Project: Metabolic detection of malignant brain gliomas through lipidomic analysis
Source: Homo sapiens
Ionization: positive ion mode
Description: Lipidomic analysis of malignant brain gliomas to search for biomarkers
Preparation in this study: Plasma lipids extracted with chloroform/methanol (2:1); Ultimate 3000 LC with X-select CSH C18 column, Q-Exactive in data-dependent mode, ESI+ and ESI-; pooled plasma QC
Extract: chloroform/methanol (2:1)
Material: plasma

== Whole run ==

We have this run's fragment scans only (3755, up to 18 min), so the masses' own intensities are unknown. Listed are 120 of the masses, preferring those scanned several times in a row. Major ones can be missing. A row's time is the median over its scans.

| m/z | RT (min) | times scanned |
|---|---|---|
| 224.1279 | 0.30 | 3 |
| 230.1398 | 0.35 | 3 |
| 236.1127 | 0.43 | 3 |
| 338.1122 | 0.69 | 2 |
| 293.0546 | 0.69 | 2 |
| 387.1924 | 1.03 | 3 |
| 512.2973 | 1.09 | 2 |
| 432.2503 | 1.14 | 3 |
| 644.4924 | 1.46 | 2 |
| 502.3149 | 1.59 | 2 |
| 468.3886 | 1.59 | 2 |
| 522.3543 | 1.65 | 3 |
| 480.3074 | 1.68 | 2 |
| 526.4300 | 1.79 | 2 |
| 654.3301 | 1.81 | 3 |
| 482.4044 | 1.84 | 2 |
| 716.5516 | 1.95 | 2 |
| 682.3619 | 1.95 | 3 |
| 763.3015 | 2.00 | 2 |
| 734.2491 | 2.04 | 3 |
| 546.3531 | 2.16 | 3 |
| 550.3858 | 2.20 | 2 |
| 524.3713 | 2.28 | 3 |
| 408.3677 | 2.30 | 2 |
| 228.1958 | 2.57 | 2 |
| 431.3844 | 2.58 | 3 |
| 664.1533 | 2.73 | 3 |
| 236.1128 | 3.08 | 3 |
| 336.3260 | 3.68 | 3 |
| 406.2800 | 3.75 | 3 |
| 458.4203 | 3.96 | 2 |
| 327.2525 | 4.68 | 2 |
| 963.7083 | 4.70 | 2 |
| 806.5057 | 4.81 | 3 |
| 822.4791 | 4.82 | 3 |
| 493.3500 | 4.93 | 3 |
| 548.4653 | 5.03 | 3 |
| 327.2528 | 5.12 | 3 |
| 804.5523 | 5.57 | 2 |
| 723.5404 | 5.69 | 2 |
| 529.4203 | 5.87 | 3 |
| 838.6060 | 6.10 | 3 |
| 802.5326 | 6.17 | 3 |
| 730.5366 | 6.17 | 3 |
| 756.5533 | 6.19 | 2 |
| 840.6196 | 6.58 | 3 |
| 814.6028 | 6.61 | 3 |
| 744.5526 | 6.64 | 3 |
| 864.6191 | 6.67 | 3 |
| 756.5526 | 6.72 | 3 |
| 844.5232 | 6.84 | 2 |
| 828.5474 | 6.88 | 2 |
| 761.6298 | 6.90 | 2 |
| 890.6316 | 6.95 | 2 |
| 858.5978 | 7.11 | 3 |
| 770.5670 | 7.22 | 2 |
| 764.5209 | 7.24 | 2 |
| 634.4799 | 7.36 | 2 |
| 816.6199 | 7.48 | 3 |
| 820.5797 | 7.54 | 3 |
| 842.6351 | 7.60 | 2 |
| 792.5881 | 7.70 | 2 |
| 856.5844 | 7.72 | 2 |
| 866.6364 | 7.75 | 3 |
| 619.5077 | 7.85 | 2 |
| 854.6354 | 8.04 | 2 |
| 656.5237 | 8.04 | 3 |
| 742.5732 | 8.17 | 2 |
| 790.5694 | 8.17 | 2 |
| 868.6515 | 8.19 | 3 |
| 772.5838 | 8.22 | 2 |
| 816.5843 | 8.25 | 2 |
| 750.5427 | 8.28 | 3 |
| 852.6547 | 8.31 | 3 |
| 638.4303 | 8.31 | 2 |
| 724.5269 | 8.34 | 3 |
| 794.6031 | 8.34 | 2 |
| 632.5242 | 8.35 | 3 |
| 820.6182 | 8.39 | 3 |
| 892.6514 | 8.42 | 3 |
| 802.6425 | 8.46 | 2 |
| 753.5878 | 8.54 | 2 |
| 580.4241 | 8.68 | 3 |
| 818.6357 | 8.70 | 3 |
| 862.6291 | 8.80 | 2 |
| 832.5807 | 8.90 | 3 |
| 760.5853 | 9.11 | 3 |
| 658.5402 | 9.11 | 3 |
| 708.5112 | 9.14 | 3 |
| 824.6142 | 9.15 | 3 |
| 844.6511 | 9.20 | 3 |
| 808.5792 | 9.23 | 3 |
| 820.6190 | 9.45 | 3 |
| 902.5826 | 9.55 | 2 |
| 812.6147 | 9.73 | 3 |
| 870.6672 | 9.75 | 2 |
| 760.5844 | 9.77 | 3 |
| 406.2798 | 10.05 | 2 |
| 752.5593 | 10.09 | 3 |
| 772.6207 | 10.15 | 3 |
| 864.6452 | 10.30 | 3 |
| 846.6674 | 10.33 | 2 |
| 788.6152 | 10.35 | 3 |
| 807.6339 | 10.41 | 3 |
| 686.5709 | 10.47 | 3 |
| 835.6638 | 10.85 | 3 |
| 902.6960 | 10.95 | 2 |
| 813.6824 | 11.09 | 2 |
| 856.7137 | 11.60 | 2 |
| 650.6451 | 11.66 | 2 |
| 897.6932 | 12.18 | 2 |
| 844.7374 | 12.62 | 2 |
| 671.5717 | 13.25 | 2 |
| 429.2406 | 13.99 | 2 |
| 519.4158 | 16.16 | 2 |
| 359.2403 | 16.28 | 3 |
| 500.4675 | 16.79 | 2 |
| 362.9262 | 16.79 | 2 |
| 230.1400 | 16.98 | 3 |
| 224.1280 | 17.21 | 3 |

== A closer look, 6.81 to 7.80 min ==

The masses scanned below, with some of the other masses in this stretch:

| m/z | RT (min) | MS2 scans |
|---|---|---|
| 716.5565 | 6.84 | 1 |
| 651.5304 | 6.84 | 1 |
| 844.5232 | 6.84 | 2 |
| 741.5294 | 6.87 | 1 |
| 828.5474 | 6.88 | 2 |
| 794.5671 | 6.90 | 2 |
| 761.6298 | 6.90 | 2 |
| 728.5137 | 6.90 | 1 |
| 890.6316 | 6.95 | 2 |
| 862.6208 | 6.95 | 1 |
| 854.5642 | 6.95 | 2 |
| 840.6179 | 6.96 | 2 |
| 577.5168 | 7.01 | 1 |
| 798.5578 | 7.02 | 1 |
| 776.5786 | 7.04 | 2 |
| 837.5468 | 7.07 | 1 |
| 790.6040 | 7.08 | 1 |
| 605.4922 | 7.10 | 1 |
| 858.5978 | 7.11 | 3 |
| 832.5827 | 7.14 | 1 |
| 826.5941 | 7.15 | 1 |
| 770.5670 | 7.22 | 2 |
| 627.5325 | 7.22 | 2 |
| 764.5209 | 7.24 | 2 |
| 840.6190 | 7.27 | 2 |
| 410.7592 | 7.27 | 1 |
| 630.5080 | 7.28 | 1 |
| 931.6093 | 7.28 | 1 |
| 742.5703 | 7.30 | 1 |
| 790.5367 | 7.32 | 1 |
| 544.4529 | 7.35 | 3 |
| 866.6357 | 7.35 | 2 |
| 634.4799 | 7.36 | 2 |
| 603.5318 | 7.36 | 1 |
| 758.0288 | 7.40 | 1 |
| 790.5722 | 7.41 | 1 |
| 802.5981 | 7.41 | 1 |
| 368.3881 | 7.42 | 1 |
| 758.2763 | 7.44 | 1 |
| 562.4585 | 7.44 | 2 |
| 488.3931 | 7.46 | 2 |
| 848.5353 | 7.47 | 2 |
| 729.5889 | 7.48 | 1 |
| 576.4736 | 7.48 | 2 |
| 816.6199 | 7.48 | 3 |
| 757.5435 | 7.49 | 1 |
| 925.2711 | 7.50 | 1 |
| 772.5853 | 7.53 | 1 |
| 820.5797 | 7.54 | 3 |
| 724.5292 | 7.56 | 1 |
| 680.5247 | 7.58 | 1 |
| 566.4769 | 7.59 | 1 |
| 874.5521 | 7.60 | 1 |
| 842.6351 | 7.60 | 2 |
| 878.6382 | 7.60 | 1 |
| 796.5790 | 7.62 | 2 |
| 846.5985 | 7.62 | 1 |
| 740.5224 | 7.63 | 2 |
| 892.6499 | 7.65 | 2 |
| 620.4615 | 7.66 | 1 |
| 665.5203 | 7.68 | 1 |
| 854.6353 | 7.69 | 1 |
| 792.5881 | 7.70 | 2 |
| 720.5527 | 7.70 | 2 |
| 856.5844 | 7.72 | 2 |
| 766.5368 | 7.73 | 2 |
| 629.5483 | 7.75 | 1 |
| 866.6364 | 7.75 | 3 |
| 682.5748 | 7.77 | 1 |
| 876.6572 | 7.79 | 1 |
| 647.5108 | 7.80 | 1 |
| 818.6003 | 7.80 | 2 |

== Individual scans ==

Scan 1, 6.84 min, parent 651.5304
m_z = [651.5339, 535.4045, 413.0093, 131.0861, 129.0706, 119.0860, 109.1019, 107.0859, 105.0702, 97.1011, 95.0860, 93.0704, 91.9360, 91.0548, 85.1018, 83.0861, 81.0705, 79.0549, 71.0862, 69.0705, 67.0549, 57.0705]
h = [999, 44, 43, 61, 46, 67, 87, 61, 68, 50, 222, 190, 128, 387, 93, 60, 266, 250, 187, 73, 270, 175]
Tentative composition C43H71O4+.
Fragment ions:
- 651.5339: precursor
- 131.0861: C10H11+
- 129.0706: C10H9+
- 119.0860: C9H11+
- 109.1019: C8H13+
- 107.0859: C8H11+
- 105.0702: C8H9+
- 97.1011: C7H13+
- 95.0860: C7H11+
- 93.0704: C7H9+
- 91.0548: C7H7+
- 85.1018: C6H13+
- 83.0861: C6H11+
- 81.0705: C6H9+
- 79.0549: C6H7+
- 71.0862: C5H11+
- 69.0705: C5H9+
- 67.0549: C5H7+
- 57.0705: C4H9+

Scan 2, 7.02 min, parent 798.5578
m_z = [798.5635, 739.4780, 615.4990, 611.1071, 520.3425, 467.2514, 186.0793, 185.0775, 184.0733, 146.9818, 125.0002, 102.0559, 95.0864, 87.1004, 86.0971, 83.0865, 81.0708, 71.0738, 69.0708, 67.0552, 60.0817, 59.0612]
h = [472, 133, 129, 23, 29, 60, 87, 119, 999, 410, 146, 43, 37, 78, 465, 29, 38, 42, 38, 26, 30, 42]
Tentative composition C44H81NO9P+. A better scan would help confirm this.
Fragment ions:
- 798.5635: precursor
- 615.4990: C39H67O5+ loss of C5H14NO4P
- 184.0733: C5H15NO4P+
- 125.0002: C2H6O4P+
- 102.0559: C4H8NO2+
- 86.0971: C5H12N+

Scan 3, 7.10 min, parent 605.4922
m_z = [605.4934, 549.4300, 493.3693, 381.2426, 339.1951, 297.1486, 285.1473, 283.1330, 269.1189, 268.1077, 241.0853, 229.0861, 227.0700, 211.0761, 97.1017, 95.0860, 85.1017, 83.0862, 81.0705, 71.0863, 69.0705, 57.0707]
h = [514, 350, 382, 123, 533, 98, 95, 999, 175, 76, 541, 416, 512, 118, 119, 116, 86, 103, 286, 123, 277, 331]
Candidate ion formulas, none certain: C41H65O3+ 0.64; C34H70O6P+ 0.14. If right, neutral C41H64O3, [M+H]+. Assuming C41H65O3+: fragments: 549.4300 C37H57O3+, 493.3693 C33H49O3+, 381.2426 C25H33O3+, 339.1951 C22H27O3+, 297.1486 C19H21O3+, 283.1330 C18H19O3+, 269.1189 C17H17O3+, 241.0853 C15H13O3+, 229.0861 C14H13O3+, 227.0700 C14H11O3+, 211.0761 C14H11O2+, 97.1017 C7H13+, 95.0860 C7H11+, 85.1017 C6H13+, 83.0862 C6H11+, 81.0705 C6H9+, 71.0863 C5H11+, 69.0705 C5H9+, 57.0707 C4H9+. Losses from the precursor: C4H8 to 549.4300.

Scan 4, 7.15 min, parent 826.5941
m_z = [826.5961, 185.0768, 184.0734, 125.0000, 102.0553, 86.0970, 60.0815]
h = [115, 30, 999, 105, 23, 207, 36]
Ion C46H85NO9P+, likely [M+H]+ of C46H84NO9P; structure open.
Fragment ions:
- 826.5961: precursor
- 184.0734: C5H15NO4P+
- 125.0000: C2H6O4P+
- 86.0970: C5H12N+

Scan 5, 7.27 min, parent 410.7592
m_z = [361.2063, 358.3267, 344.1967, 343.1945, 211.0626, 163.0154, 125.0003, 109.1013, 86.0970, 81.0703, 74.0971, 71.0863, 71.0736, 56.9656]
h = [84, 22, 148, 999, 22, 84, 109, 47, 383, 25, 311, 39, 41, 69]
Low-mass fragments fit 86.0970 C5H12N+, 74.0971 C4H12N+.

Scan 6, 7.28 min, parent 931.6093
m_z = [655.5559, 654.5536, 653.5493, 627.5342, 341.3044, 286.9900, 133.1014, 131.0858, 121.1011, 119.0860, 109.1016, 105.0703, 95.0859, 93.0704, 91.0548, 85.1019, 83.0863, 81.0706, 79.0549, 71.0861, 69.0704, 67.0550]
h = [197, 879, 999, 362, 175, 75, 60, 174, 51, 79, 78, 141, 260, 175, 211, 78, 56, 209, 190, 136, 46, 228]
Low-mass fragments fit 133.1014 C10H13+, 131.0858 C10H11+, 121.1011 C9H13+, 119.0860 C9H11+, 109.1016 C8H13+, 105.0703 C8H9+, 95.0859 C7H11+, 93.0704 C7H9+, 91.0548 C7H7+, 85.1019 C6H13+, 83.0863 C6H11+, 81.0706 C6H9+, 79.0549 C6H7+, 71.0861 C5H11+, 67.0550 C5H7+.

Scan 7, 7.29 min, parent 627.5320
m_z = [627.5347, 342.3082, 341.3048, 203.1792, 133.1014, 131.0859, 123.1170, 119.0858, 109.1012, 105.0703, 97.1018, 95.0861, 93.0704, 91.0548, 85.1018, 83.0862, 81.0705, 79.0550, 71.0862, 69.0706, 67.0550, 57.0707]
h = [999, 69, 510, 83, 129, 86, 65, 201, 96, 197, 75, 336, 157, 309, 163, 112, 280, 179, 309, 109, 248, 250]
Tentative composition C41H71O4+.
Fragment ions:
- 627.5347: precursor
- 341.3048: C21H41O3+
- 203.1792: C15H23+
- 133.1014: C10H13+
- 131.0859: C10H11+
- 123.1170: C9H15+
- 119.0858: C9H11+
- 109.1012: C8H13+
- 105.0703: C8H9+
- 97.1018: C7H13+
- 95.0861: C7H11+
- 93.0704: C7H9+
- 91.0548: C7H7+
- 85.1018: C6H13+
- 83.0862: C6H11+
- 81.0705: C6H9+
- 79.0550: C6H7+
- 71.0862: C5H11+
- 69.0706: C5H9+
- 67.0550: C5H7+
- 57.0707: C4H9+

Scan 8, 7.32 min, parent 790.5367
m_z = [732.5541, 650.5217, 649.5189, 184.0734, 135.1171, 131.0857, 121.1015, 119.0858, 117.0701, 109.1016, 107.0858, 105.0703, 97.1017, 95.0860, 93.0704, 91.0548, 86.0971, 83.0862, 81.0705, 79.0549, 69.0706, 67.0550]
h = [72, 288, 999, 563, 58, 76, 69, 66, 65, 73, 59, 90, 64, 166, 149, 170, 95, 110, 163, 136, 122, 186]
Ion formula C45H77NO8P+; adduct and structure open. Class: Glycerophospholipids.
Fragment ions:
- 184.0734: C5H15NO4P+
- 135.1171: C10H15+
- 131.0857: C10H11+
- 121.1015: C9H13+
- 119.0858: C9H11+
- 117.0701: C9H9+
- 109.1016: C8H13+
- 107.0858: C8H11+
- 105.0703: C8H9+
- 97.1017: C7H13+
- 95.0860: C7H11+
- 93.0704: C7H9+
- 91.0548: C7H7+
- 86.0971: C5H12N+
- 83.0862: C6H11+
- 81.0705: C6H9+
- 79.0549: C6H7+
- 69.0706: C5H9+
- 67.0550: C5H7+

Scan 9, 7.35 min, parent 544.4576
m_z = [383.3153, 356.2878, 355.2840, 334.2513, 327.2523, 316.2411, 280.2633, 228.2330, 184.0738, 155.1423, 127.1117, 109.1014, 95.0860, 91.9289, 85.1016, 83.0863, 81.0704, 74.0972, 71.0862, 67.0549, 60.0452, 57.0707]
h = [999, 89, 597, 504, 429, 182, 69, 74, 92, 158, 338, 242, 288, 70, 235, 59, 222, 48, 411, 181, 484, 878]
Candidate ion formulas, none certain: C31H62NO6+ 0.68. Assuming C31H62NO6+: assigned product ions: 383.3153 C23H43O4+, 355.2840 C21H39O4+, 327.2523 C19H35O4+, 280.2633 C18H34NO+, 228.2330 C14H30NO+, 127.1117 C8H15O+, 109.1014 C8H13+, 95.0860 C7H11+, 85.1016 C6H13+, 83.0863 C6H11+, 81.0704 C6H9+, 71.0862 C5H11+, 67.0549 C5H7+, 57.0707 C4H9+.

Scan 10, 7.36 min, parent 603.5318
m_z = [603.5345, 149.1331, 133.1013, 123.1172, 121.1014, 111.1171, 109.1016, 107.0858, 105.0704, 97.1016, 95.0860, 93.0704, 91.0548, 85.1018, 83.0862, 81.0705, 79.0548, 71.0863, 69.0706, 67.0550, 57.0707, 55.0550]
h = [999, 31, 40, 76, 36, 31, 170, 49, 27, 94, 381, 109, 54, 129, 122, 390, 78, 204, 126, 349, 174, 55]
Tentative composition C39H71O4+.
Fragment ions:
- 603.5345: precursor
- 149.1331: C11H17+
- 133.1013: C10H13+
- 123.1172: C9H15+
- 121.1014: C9H13+
- 111.1171: C8H15+
- 109.1016: C8H13+
- 107.0858: C8H11+
- 105.0704: C8H9+
- 97.1016: C7H13+
- 95.0860: C7H11+
- 93.0704: C7H9+
- 91.0548: C7H7+
- 85.1018: C6H13+
- 83.0862: C6H11+
- 81.0705: C6H9+
- 79.0548: C6H7+
- 71.0863: C5H11+
- 69.0706: C5H9+
- 67.0550: C5H7+
- 57.0707: C4H9+
- 55.0550: C4H7+

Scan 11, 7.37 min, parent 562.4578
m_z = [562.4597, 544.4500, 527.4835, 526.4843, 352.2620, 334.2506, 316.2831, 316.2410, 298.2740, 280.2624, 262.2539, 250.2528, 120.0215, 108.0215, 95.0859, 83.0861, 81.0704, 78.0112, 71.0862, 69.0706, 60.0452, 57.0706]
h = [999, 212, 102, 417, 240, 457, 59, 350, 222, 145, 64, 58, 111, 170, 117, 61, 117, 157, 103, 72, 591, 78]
Losses from the precursor: H2O to 544.4500, HCl to 526.4843. Low-mass fragments fit 95.0859 C7H11+, 83.0861 C6H11+, 81.0704 C6H9+, 71.0862 C5H11+, 69.0706 C5H9+, 60.0452 C2H6NO+, 57.0706 C4H9+.

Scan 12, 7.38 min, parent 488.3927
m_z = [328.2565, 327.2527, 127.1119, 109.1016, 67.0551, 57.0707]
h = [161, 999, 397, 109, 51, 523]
Tentative composition C27H54NO6+.
Fragment ions:
- 327.2527: C19H35O4+ loss of C8H19NO2
- 127.1119: C8H15O+
- 109.1016: C8H13+
- 67.0551: C5H7+
- 57.0707: C4H9+

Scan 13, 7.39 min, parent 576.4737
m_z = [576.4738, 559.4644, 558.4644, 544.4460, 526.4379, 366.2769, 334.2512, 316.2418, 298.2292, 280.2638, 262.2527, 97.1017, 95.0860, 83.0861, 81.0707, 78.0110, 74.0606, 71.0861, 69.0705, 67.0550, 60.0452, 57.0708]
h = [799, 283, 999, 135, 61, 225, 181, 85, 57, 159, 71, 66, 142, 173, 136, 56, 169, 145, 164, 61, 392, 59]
Candidate ion formulas, none certain: C34H62N3O4+ 0.56; C32H67NO5P+ 0.28. If right, neutral C34H61N3O4, [M+H]+. Assuming C34H62N3O4+: fragments: 558.4644 C34H60N3O3+, 544.4460 C33H58N3O3+, 526.4379 C33H56N3O2+, 366.2769 C20H36N3O3+, 334.2512 C19H32N3O2+, 298.2292 C19H28N3+, 280.2638 C18H34NO+, 262.2527 C18H32N+, 97.1017 C7H13+, 95.0860 C7H11+, 83.0861 C6H11+, 81.0707 C6H9+, 74.0606 C3H8NO+, 71.0861 C5H11+, 69.0705 C5H9+, 67.0550 C5H7+, 60.0452 C2H6NO+, 57.0708 C4H9+. Losses from the precursor: H2O to 558.4644.

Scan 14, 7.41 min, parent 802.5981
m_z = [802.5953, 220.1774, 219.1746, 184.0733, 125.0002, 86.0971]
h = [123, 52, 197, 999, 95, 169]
Tentatively the lipid PC 36:2;O (C44H84NO9P, [M+H]+). A better scan would help confirm this.
Fragment ions:
- 802.5953: precursor
- 219.1746: C15H23O+
- 184.0733: C5H15NO4P+
- 125.0002: C2H6O4P+
- 86.0971: C5H12N+

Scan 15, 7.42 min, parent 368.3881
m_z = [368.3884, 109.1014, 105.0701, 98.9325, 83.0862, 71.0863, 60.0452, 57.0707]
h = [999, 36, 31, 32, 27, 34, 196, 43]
[M+H]+ of C24H49NO; a weak lead is N-docosylacetamide, CCCCCCCCCCCCCCCCCCCCCCNC(C)=O or something close to it. Class: Carboxylic acids and derivatives.
Fragment ions:
- 368.3884: precursor
- 109.1014: C8H13+
- 83.0862: C6H11+
- 71.0863: C5H11+
- 60.0452: C2H6NO+
- 57.0707: C4H9+

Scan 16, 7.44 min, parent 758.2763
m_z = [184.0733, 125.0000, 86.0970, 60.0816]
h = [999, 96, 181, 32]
Candidate ion formulas, none certain: C39H45NNaO13+ 0.14. Low-mass fragments fit 86.0970 C5H12N+.

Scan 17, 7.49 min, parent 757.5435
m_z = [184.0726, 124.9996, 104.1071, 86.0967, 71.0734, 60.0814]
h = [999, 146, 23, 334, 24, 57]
Low-mass fragments fit 86.0967 C5H12N+, 60.0814 C3H10N+.

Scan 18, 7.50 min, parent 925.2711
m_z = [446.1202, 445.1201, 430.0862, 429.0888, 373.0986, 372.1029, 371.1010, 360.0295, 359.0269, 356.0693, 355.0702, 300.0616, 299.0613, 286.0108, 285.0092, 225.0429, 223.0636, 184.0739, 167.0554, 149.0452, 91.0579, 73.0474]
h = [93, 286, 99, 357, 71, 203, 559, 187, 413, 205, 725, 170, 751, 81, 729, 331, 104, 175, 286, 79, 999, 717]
Reads as siloxane background ion.

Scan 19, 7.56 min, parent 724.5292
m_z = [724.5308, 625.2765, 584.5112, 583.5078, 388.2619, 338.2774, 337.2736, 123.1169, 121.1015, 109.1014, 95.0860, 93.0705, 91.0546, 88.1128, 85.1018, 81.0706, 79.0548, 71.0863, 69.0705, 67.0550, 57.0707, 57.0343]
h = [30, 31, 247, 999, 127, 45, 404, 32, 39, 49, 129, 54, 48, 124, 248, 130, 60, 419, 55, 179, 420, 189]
Likely the lipid LPE 36:5 (C41H74NO7P, [M+H]+). A better scan would help confirm this.
Fragment ions:
- 724.5308: precursor
- 583.5078: C39H67O3+ loss of C2H8NO4P
- 388.2619: C20H39NO4P+
- 337.2736: C21H37O3+
- 109.1014: C8H13+
- 95.0860: C7H11+
- 93.0705: C7H9+
- 91.0546: C7H7+
- 88.1128: C5H14N+
- 85.1018: C6H13+
- 81.0706: C6H9+
- 79.0548: C6H7+
- 71.0863: C5H11+
- 69.0705: C5H9+
- 67.0550: C5H7+
- 57.0707: C4H9+
- 57.0343: C3H5O+

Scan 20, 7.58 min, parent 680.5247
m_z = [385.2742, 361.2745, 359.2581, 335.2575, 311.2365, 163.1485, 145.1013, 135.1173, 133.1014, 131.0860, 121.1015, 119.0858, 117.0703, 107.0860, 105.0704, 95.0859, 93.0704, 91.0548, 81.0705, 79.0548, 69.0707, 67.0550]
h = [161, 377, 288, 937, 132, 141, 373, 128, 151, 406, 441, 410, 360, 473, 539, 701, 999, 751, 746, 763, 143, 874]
Tentative composition C43H70NO5+.
Fragment ions:
- 385.2742: C25H37O3+
- 361.2745: C23H37O3+
- 359.2581: C23H35O3+
- 335.2575: C21H35O3+
- 311.2365: C22H31O+
- 163.1485: C12H19+
- 145.1013: C11H13+
- 135.1173: C10H15+
- 133.1014: C10H13+
- 131.0860: C10H11+
- 121.1015: C9H13+
- 119.0858: C9H11+
- 117.0703: C9H9+
- 107.0860: C8H11+
- 105.0704: C8H9+
- 95.0859: C7H11+
- 93.0704: C7H9+
- 91.0548: C7H7+
- 81.0705: C6H9+
- 79.0548: C6H7+
- 69.0707: C5H9+
- 67.0550: C5H7+

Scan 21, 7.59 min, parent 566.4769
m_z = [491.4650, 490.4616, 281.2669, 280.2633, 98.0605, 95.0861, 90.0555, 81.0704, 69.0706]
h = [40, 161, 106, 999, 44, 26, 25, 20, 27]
Candidate ion formulas, none certain: C34H64NO5+ 0.77. If right, neutral C34H60O5, [M+NH4]+. Assuming C34H64NO5+: fragment formulas: 490.4616 C32H60NO2+, 280.2633 C18H34NO+.

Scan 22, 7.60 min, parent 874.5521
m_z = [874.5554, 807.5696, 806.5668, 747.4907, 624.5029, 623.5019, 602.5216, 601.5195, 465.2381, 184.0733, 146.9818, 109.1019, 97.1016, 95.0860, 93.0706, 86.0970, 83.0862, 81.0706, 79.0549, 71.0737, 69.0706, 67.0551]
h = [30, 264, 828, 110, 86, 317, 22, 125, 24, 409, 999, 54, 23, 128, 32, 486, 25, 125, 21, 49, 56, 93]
Low-mass fragments fit 109.1019 C8H13+, 95.0860 C7H11+, 86.0970 C5H12N+, 81.0706 C6H9+, 69.0706 C5H9+, 67.0551 C5H7+.

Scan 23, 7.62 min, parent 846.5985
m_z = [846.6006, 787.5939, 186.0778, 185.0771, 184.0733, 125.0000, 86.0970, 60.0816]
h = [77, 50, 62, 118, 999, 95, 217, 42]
Tentative composition C49H85NO8P+. Class: Glycerophospholipids.
Fragment ions:
- 846.6006: precursor
- 184.0733: C5H15NO4P+
- 125.0000: C2H6O4P+
- 86.0970: C5H12N+
- 60.0816: C3H10N+

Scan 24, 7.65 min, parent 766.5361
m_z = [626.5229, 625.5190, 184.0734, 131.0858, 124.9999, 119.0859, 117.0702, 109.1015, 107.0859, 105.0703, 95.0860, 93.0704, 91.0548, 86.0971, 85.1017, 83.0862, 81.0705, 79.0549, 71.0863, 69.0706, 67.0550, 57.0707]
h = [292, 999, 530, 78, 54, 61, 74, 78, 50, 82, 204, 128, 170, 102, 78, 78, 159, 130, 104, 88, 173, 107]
Ion formula C43H77NO8P+; adduct and structure open. Class: Glycerophospholipids.
Fragment ions:
- 184.0734: C5H15NO4P+
- 131.0858: C10H11+
- 124.9999: C2H6O4P+
- 119.0859: C9H11+
- 117.0702: C9H9+
- 109.1015: C8H13+
- 107.0859: C8H11+
- 105.0703: C8H9+
- 95.0860: C7H11+
- 93.0704: C7H9+
- 91.0548: C7H7+
- 86.0971: C5H12N+
- 85.1017: C6H13+
- 83.0862: C6H11+
- 81.0705: C6H9+
- 79.0549: C6H7+
- 71.0863: C5H11+
- 69.0706: C5H9+
- 67.0550: C5H7+
- 57.0707: C4H9+

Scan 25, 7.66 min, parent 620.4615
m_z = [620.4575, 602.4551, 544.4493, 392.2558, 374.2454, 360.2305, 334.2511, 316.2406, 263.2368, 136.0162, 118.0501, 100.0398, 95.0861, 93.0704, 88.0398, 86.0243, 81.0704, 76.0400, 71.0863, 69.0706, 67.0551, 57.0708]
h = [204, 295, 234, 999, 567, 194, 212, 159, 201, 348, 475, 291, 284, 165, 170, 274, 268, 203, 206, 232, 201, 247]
Candidate ion formulas, none certain: C33H67NO7P+ 0.24. Losses from the precursor: H2O to 602.4551. Low-mass fragments fit 118.0501 C4H8NO3+, 100.0398 C4H6NO2+, 95.0861 C7H11+, 93.0704 C7H9+, 88.0398 C3H6NO2+, 86.0243 C3H4NO2+, 81.0704 C6H9+, 76.0400 C2H6NO2+, 71.0863 C5H11+, 69.0706 C5H9+, 67.0551 C5H7+, 57.0708 C4H9+.

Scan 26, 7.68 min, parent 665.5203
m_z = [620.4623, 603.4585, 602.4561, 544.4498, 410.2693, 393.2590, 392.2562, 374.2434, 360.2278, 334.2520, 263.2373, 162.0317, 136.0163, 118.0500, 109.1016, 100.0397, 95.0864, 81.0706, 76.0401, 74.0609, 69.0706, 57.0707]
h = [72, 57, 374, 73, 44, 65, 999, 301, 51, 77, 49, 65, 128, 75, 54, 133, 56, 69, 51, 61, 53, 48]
Tentative composition C35H74N2O7P+. The call may need more than this one scan.
Fragment ions:
- 602.4561: C33H65NO6P+
- 544.4498: C31H63NO4P+ loss of C4H11NO3
- 410.2693: C19H41NO6P+
- 392.2562: C19H39NO5P+
- 263.2373: C18H31O+
- 162.0317: C5H9NO3P+
- 136.0163: C3H7NO3P+
- 118.0500: C4H8NO3+
- 109.1016: C8H13+
- 100.0397: C4H6NO2+
- 95.0864: C7H11+
- 81.0706: C6H9+
- 76.0401: C2H6NO2+
- 74.0609: C3H8NO+
- 69.0706: C5H9+
- 57.0707: C4H9+

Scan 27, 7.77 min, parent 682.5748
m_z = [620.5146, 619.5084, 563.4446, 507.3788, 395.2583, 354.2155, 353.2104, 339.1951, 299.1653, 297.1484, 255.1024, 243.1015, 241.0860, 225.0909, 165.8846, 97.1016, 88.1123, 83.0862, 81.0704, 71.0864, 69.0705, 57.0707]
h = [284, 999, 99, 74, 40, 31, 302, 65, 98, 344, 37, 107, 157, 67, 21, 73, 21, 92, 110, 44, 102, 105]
Candidate ion formulas, none certain: C44H76NO4+ 0.66. Assuming C44H76NO4+: assigned product ions: 619.5084 C42H67O3+, 353.2104 C23H29O3+, 339.1951 C22H27O3+, 299.1653 C19H23O3+, 297.1484 C19H21O3+, 243.1015 C15H15O3+, 241.0860 C15H13O3+, 225.0909 C15H13O2+, 97.1016 C7H13+, 83.0862 C6H11+, 81.0704 C6H9+, 71.0864 C5H11+, 69.0705 C5H9+, 57.0707 C4H9+.

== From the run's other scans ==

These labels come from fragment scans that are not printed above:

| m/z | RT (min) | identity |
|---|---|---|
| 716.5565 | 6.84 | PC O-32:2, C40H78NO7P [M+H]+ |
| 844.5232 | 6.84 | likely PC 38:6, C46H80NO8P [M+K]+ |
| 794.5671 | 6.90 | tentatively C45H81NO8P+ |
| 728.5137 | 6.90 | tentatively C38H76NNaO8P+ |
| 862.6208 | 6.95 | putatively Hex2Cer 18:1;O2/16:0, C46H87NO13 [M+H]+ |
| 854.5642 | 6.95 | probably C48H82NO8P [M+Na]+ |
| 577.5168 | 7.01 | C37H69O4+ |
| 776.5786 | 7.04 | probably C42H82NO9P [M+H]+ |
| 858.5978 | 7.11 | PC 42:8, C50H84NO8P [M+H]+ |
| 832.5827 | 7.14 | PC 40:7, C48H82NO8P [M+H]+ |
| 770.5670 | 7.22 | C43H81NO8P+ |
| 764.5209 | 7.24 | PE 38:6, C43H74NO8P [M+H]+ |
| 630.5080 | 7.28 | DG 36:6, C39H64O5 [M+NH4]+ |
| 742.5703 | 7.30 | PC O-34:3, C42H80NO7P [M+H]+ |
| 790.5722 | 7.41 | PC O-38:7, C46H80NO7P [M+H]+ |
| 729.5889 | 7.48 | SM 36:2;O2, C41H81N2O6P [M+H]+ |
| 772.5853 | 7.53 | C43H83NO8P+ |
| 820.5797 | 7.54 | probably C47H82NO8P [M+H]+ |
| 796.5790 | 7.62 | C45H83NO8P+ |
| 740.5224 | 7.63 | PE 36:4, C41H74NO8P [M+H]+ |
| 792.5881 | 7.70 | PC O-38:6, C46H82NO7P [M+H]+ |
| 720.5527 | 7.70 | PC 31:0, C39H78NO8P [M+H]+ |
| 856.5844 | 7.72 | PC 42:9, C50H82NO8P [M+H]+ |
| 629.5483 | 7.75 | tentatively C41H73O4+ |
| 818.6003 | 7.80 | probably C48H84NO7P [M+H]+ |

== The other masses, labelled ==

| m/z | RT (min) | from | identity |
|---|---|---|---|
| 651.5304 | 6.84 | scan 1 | tentatively C43H71O4+ |
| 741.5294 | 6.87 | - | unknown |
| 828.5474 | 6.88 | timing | probably [M+Na]+ of the molecule that gives 844.5232 (likely PC 38:6) |
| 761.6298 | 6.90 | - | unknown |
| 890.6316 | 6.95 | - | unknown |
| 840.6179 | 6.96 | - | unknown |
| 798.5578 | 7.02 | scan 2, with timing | tentatively C44H81NO9P+, though it may just be [M+Na]+ of the molecule that gives 776.5786 (C42H82NO9P) |
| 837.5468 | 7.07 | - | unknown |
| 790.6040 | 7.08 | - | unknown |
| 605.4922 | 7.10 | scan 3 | unknown |
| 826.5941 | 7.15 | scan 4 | probably C46H84NO9P [M+H]+ |
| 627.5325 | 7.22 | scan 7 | tentatively C41H71O4+ |
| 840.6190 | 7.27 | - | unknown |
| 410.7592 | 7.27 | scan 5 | unknown |
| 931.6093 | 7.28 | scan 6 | unknown |
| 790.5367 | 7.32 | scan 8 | C45H77NO8P+ |
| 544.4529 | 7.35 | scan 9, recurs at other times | unknown (perhaps background, or a peak's tail) |
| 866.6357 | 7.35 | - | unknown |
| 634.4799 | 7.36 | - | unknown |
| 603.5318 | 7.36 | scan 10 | tentatively C39H71O4+ |
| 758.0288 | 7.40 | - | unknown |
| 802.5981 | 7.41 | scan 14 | tentatively PC 36:2;O, C44H84NO9P [M+H]+ |
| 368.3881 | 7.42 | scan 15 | tentatively N-docosylacetamide or an isomer, C24H49NO [M+H]+ |
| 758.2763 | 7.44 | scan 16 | unknown |
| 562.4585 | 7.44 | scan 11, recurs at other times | unknown (perhaps background, or a peak's tail) |
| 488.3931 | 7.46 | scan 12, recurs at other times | tentatively C27H54NO6+ (perhaps background, or a peak's tail) |
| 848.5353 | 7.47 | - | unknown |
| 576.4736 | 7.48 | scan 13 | unknown |
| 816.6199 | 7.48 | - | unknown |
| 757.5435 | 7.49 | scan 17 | unknown |
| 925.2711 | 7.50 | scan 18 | probably a siloxane background ion |
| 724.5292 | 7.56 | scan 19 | likely LPE 36:5, C41H74NO7P [M+H]+ |
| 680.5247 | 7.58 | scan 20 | tentatively C43H70NO5+ |
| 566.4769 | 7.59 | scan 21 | unknown |
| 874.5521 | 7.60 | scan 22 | unknown |
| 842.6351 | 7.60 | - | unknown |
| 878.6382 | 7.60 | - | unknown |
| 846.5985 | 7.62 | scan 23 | tentatively C49H85NO8P+ |
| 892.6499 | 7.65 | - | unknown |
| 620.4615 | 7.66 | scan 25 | unknown |
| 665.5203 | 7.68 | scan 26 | tentatively C35H74N2O7P+ |
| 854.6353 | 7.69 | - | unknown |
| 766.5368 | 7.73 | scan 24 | C43H77NO8P+ |
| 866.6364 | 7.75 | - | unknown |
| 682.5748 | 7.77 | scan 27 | unknown |
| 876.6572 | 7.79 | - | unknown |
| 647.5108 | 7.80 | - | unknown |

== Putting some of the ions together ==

- At 6.84 min, 2 masses probably come from one molecule, likely PC 38:6 (C46H80NO8P): 844.5232 [M+K]+ and 828.5474 [M+Na]+.